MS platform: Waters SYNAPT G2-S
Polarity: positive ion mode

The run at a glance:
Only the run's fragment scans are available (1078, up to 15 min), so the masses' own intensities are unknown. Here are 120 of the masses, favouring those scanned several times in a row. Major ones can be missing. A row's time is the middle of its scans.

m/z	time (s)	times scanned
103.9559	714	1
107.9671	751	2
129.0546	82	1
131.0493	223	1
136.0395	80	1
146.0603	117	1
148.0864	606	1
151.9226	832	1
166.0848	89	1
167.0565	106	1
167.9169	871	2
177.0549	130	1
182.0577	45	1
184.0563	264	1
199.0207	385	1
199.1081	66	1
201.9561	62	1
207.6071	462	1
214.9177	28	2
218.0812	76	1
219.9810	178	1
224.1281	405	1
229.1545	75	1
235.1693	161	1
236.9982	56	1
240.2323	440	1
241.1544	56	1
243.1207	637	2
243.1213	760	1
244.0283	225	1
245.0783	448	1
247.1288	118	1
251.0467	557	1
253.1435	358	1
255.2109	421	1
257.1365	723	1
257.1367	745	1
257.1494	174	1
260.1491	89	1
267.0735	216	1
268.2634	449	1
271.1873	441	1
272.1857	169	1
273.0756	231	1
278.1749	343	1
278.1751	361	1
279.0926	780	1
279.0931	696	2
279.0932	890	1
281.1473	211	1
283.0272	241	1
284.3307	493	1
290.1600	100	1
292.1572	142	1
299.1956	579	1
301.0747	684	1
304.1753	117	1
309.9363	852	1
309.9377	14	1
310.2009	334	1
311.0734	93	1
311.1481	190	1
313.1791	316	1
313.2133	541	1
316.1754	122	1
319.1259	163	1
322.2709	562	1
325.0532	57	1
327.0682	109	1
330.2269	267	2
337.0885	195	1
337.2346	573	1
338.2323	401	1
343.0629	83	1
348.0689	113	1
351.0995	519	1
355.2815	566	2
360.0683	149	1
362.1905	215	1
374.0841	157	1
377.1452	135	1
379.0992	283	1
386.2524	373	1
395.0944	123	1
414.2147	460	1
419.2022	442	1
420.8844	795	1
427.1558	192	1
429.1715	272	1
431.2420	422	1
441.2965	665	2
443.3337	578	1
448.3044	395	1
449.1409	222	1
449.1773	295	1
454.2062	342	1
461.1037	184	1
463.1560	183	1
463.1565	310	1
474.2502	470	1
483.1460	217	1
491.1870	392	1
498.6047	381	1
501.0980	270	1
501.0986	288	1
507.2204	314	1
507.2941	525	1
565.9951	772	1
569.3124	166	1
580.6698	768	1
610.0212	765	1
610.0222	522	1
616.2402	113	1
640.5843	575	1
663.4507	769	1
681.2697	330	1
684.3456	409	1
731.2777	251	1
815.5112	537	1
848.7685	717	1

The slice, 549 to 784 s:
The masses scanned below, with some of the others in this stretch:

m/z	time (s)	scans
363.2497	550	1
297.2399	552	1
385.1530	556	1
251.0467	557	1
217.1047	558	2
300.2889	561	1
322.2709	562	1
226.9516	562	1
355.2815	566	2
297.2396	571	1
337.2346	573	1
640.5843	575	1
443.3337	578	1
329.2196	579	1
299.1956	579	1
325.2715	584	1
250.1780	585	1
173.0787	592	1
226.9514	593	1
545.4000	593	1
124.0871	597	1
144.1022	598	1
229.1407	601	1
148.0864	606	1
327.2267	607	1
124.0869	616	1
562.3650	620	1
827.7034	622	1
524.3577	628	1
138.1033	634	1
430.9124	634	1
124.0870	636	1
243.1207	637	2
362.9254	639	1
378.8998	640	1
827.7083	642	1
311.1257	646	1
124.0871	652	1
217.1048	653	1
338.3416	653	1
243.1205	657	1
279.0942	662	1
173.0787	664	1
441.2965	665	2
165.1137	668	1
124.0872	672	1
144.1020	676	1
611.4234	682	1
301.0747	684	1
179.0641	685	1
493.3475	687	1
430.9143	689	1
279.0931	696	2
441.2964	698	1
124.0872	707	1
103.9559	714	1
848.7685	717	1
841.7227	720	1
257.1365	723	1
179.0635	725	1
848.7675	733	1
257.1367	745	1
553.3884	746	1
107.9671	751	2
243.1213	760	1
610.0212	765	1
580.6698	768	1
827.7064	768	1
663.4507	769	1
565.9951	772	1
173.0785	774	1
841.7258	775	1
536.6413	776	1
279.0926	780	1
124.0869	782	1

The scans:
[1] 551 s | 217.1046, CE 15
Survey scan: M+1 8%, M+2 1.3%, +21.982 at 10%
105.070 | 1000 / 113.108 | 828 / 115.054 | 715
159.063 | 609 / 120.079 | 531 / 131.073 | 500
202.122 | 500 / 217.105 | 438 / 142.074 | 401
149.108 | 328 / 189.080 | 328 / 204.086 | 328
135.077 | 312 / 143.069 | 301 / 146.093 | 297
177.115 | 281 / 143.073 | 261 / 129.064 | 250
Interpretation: Losses from the precursor: C2H5NO2 to 142.074. Fragments with one fitting formula: 113.108 C6H13N2+.

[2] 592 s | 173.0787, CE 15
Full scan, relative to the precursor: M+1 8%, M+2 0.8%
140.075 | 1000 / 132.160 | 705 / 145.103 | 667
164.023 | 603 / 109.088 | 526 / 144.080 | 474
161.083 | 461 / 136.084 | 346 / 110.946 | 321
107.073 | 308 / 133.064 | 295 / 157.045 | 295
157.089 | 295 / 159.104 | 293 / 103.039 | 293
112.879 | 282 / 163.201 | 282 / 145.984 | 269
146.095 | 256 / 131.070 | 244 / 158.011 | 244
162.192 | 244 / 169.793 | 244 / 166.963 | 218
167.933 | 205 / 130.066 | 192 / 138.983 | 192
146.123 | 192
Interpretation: Fragments with one fitting formula: 103.039 C4H7O3+.

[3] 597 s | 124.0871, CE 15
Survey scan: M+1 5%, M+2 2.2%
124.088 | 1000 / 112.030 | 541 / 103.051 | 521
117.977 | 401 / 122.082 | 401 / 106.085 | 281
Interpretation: Composition C6H10N3+; not identified further. This scan alone may not settle the call. Much of the strong signal is not assigned to this ion.

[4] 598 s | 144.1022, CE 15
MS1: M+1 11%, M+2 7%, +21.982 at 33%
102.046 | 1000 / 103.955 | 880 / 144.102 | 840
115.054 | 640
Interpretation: Ion formula probably C7H14NO2+. Much of the strong signal is not assigned to this ion.

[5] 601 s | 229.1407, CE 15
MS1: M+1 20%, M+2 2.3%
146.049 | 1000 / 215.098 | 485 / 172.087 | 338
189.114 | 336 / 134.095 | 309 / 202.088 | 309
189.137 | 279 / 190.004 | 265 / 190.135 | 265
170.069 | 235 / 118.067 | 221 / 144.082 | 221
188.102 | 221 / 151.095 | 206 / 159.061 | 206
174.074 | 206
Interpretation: Losses from the precursor: C3H9N to 170.069, C6H6 to 151.095.

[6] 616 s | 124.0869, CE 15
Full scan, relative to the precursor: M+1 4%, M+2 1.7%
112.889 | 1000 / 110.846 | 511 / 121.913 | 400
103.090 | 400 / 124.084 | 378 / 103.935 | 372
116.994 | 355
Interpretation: Composition C6H10N3+; not identified further. This scan alone may not settle the call. Much of the strong signal is not assigned to this ion.

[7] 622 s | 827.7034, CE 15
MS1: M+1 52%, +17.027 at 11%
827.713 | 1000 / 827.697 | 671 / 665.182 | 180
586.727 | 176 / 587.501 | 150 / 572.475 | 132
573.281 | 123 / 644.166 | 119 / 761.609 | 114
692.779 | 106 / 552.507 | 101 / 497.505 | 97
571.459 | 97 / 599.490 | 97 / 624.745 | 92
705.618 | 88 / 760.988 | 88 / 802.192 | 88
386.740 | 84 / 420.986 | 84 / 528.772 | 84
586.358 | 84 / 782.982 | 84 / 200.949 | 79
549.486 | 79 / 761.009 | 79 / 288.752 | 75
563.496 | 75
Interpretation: Ion formula probably C51H96NaO6+. This ion alone may not settle the call.

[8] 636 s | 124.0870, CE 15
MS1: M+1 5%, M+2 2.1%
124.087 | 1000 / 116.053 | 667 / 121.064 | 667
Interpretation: Ion formula probably C6H10N3+. This scan alone may not settle the call.

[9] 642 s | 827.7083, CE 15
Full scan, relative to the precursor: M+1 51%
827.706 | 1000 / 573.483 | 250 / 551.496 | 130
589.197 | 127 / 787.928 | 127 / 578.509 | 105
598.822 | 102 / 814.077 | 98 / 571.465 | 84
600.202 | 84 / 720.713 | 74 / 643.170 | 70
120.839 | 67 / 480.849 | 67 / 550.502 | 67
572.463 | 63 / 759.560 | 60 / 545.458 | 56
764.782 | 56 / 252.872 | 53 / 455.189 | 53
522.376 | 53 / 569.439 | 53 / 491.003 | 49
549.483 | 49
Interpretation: Ion formula probably C51H96NaO6+. This ion alone may not settle the call.

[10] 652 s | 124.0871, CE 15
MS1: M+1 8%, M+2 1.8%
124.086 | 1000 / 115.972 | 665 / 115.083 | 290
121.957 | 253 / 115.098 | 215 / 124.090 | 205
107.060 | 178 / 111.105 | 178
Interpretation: Composition C6H10N3+; not identified further. This scan alone may not settle the call. Much of the strong signal is not assigned to this ion.

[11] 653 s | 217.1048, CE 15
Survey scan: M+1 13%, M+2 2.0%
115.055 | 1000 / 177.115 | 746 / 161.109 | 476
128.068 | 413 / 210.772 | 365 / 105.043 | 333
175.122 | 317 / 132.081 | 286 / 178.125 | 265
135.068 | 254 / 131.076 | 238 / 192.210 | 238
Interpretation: Fragments with one fitting formula: 115.055 C9H7+.

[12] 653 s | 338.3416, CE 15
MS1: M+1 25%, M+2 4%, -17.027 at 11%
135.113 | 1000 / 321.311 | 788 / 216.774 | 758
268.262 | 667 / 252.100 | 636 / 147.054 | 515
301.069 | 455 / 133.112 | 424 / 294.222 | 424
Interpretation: Ion formula probably C22H44NO+. Much of the strong signal is not assigned to this ion.

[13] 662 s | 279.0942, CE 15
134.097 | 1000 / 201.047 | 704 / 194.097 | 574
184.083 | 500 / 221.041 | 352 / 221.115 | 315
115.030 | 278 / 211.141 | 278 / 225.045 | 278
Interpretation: Composition C18H16OP+; not identified further. This scan alone may not settle the call. Much of the strong signal is not assigned to this ion. The spectrum may be mixed.

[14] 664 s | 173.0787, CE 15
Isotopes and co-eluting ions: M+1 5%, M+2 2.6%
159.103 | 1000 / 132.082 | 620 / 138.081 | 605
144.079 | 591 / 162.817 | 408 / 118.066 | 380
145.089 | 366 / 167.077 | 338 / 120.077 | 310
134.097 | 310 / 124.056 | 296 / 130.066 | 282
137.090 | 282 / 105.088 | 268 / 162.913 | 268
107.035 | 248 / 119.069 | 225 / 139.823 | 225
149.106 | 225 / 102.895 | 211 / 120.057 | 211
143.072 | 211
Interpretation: Unknown.

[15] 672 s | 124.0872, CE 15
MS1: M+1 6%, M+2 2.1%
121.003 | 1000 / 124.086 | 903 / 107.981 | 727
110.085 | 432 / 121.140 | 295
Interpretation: Ion formula probably C6H10N3+. This scan alone may not settle the call. Much of the strong signal is not assigned to this ion.

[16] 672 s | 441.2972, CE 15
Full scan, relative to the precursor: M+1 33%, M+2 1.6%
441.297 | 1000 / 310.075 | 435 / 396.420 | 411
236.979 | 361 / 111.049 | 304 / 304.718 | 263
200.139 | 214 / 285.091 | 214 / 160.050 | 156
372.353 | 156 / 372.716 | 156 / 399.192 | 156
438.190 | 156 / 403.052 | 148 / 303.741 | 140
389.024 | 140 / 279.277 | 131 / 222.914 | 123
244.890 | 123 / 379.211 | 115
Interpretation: Ion formula probably C26H42NaO4+. This ion alone may not settle the call. Much of the strong signal is not assigned to this ion.

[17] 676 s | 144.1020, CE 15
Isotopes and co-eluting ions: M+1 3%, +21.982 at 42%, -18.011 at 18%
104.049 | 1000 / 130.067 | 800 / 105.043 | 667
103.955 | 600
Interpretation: Ion formula probably C7H14NO2+. Much of the strong signal is not assigned to this ion.

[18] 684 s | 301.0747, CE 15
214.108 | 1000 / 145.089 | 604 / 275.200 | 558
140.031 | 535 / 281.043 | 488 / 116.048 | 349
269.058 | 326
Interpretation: Composition C18H15NaOP+; not identified further. This ion alone may not settle the call. Much of the strong signal is not assigned to this ion. The spectrum may be mixed.

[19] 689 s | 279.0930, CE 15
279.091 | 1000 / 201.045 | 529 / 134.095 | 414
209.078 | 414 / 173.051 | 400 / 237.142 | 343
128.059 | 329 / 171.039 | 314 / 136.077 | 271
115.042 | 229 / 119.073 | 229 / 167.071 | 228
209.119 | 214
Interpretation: Tentatively Triphenylphosphine oxide, O=P(c1ccccc1)(c1ccccc1)c1ccccc1 (C18H15OP, [M+H]+). Much of the strong signal is not assigned to this ion. The spectrum may be mixed.

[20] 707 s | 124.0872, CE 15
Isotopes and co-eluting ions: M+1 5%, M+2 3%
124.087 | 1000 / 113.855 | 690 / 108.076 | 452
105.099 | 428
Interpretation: Composition C6H10N3+; not identified further. This scan alone may not settle the call. Much of the strong signal is not assigned to this ion.

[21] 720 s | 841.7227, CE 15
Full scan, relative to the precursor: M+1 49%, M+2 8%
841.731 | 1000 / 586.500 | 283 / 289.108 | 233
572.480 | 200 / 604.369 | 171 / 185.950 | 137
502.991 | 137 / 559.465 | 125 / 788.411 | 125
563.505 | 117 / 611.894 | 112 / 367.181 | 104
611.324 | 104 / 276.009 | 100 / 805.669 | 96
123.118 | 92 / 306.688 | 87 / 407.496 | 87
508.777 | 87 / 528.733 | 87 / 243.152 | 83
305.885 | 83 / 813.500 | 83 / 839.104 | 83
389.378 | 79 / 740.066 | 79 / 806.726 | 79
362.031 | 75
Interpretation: Ion formula probably C52H98NaO6+. This ion alone may not settle the call.

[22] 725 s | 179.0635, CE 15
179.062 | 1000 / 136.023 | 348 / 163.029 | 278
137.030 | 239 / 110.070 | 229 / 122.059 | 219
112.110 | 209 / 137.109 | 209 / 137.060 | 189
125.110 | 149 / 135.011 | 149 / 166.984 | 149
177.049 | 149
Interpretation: Composition C9H11N2S+; not identified further. This scan alone may not settle the call. The spectrum may be mixed.

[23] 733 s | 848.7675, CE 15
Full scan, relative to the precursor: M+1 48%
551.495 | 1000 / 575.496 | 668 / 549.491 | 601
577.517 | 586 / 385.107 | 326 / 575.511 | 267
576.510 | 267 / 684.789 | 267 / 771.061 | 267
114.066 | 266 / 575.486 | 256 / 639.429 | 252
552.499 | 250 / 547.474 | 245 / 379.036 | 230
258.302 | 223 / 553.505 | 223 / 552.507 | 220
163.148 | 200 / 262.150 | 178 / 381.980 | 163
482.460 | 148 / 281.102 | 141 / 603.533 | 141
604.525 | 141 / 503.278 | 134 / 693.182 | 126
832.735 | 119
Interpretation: Composition C53H102NO6+; not identified further.
Peak assignments:
163.148 C12H19+
482.460 C30H60NO3+
547.474 C35H63O4+
549.491 C35H65O4+
577.517 C37H69O4+
603.533 C39H71O4+
604.525 C38H70NO4+
832.735 C52H98NO6+

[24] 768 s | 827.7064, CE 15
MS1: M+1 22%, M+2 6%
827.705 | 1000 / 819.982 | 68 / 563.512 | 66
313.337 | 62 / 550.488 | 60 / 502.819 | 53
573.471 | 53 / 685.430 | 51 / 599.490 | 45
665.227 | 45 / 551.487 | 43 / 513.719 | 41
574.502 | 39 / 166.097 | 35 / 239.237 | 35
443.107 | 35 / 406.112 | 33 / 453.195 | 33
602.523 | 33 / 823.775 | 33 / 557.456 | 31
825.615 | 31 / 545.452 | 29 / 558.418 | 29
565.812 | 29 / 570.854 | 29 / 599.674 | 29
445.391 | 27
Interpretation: Ion formula probably C53H95O6+. This ion alone may not settle the call.

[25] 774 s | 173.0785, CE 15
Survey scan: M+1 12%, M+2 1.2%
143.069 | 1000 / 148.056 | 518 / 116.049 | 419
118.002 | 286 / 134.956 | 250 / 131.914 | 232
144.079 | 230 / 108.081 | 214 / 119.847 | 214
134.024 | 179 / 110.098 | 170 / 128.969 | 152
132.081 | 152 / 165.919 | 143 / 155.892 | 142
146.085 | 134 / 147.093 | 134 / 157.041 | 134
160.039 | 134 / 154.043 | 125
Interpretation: Losses from the precursor: CH2O to 143.069. Fragments with one fitting formula: 108.081 C7H10N+.

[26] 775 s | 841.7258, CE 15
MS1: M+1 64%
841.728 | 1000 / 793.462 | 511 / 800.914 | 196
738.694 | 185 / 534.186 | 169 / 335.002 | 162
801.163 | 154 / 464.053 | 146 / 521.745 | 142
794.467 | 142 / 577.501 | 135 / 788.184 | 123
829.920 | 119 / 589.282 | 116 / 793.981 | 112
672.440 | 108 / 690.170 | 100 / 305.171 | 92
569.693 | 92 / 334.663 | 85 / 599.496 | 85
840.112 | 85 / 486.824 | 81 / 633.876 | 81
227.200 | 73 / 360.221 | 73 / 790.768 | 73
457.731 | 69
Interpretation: Ion formula probably C52H98NaO6+. This ion alone may not settle the call. Much of the strong signal is not assigned to this ion.

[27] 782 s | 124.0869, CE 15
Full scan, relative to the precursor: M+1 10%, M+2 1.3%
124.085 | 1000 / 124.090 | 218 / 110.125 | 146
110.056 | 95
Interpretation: Composition C6H10N3+; not identified further. This scan alone may not settle the call.

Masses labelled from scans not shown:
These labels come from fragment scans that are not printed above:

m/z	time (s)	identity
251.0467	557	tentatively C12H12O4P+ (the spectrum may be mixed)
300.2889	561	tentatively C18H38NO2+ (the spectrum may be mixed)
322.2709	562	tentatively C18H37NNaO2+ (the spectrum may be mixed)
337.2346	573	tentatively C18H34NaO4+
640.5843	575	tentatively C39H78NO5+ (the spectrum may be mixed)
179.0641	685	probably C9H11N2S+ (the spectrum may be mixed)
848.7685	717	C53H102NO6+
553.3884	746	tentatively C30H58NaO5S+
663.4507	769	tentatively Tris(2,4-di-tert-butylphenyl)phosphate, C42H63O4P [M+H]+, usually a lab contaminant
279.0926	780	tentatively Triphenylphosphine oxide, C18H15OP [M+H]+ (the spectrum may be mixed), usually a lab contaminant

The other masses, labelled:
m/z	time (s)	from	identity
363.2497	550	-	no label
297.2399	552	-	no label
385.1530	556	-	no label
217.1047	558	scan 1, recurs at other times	no label (perhaps background, or a peak's tail)
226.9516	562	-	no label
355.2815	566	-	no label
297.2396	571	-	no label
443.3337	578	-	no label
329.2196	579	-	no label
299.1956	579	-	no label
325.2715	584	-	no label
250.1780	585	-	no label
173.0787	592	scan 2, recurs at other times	no label (perhaps background, or a peak's tail)
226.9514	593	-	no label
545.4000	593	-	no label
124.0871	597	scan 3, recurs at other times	probably C6H10N3+ (the spectrum may be mixed) (perhaps background, or a peak's tail)
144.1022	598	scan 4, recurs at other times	tentatively C7H14NO2+ (the spectrum may be mixed) (perhaps background, or a peak's tail)
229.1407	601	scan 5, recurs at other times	no label (perhaps background, or a peak's tail)
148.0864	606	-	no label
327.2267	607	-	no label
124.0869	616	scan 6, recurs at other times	probably C6H10N3+ (the spectrum may be mixed) (perhaps background, or a peak's tail)
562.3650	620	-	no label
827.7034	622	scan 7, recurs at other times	tentatively C51H96NaO6+ (perhaps background, or a peak's tail)
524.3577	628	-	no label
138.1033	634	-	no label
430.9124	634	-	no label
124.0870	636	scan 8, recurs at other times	tentatively C6H10N3+ (perhaps background, or a peak's tail)
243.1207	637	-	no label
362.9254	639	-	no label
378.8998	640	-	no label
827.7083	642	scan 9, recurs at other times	tentatively C51H96NaO6+ (perhaps background, or a peak's tail)
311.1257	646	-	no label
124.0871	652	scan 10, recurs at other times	probably C6H10N3+ (the spectrum may be mixed) (perhaps background, or a peak's tail)
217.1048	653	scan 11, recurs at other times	no label (perhaps background, or a peak's tail)
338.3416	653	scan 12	tentatively C22H44NO+ (the spectrum may be mixed)
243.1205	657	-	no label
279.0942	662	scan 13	probably C18H16OP+ (the spectrum may be mixed)
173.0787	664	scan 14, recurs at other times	no label (perhaps background, or a peak's tail)
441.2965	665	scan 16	tentatively C26H42NaO4+ (the spectrum may be mixed)
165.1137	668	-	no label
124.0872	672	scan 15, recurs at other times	tentatively C6H10N3+ (the spectrum may be mixed) (perhaps background, or a peak's tail)
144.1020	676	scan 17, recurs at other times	tentatively C7H14NO2+ (the spectrum may be mixed) (perhaps background, or a peak's tail)
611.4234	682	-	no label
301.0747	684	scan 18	probably C18H15NaOP+ (the spectrum may be mixed)
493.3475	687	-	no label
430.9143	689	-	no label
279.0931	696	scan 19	tentatively Triphenylphosphine oxide, C18H15OP [M+H]+ (the spectrum may be mixed), usually a lab contaminant
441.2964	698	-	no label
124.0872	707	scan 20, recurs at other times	probably C6H10N3+ (the spectrum may be mixed) (perhaps background, or a peak's tail)
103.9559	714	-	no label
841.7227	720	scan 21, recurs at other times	tentatively C52H98NaO6+ (perhaps background, or a peak's tail)
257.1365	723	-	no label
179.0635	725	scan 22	probably C9H11N2S+ (the spectrum may be mixed)
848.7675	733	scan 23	C53H102NO6+
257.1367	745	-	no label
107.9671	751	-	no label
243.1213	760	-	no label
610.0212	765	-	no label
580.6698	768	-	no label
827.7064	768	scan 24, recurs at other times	tentatively C53H95O6+ (perhaps background, or a peak's tail)
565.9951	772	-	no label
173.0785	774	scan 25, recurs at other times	no label (perhaps background, or a peak's tail)
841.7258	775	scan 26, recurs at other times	tentatively C52H98NaO6+ (the spectrum may be mixed) (perhaps background, or a peak's tail)
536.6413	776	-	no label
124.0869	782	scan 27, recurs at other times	probably C6H10N3+ (perhaps background, or a peak's tail)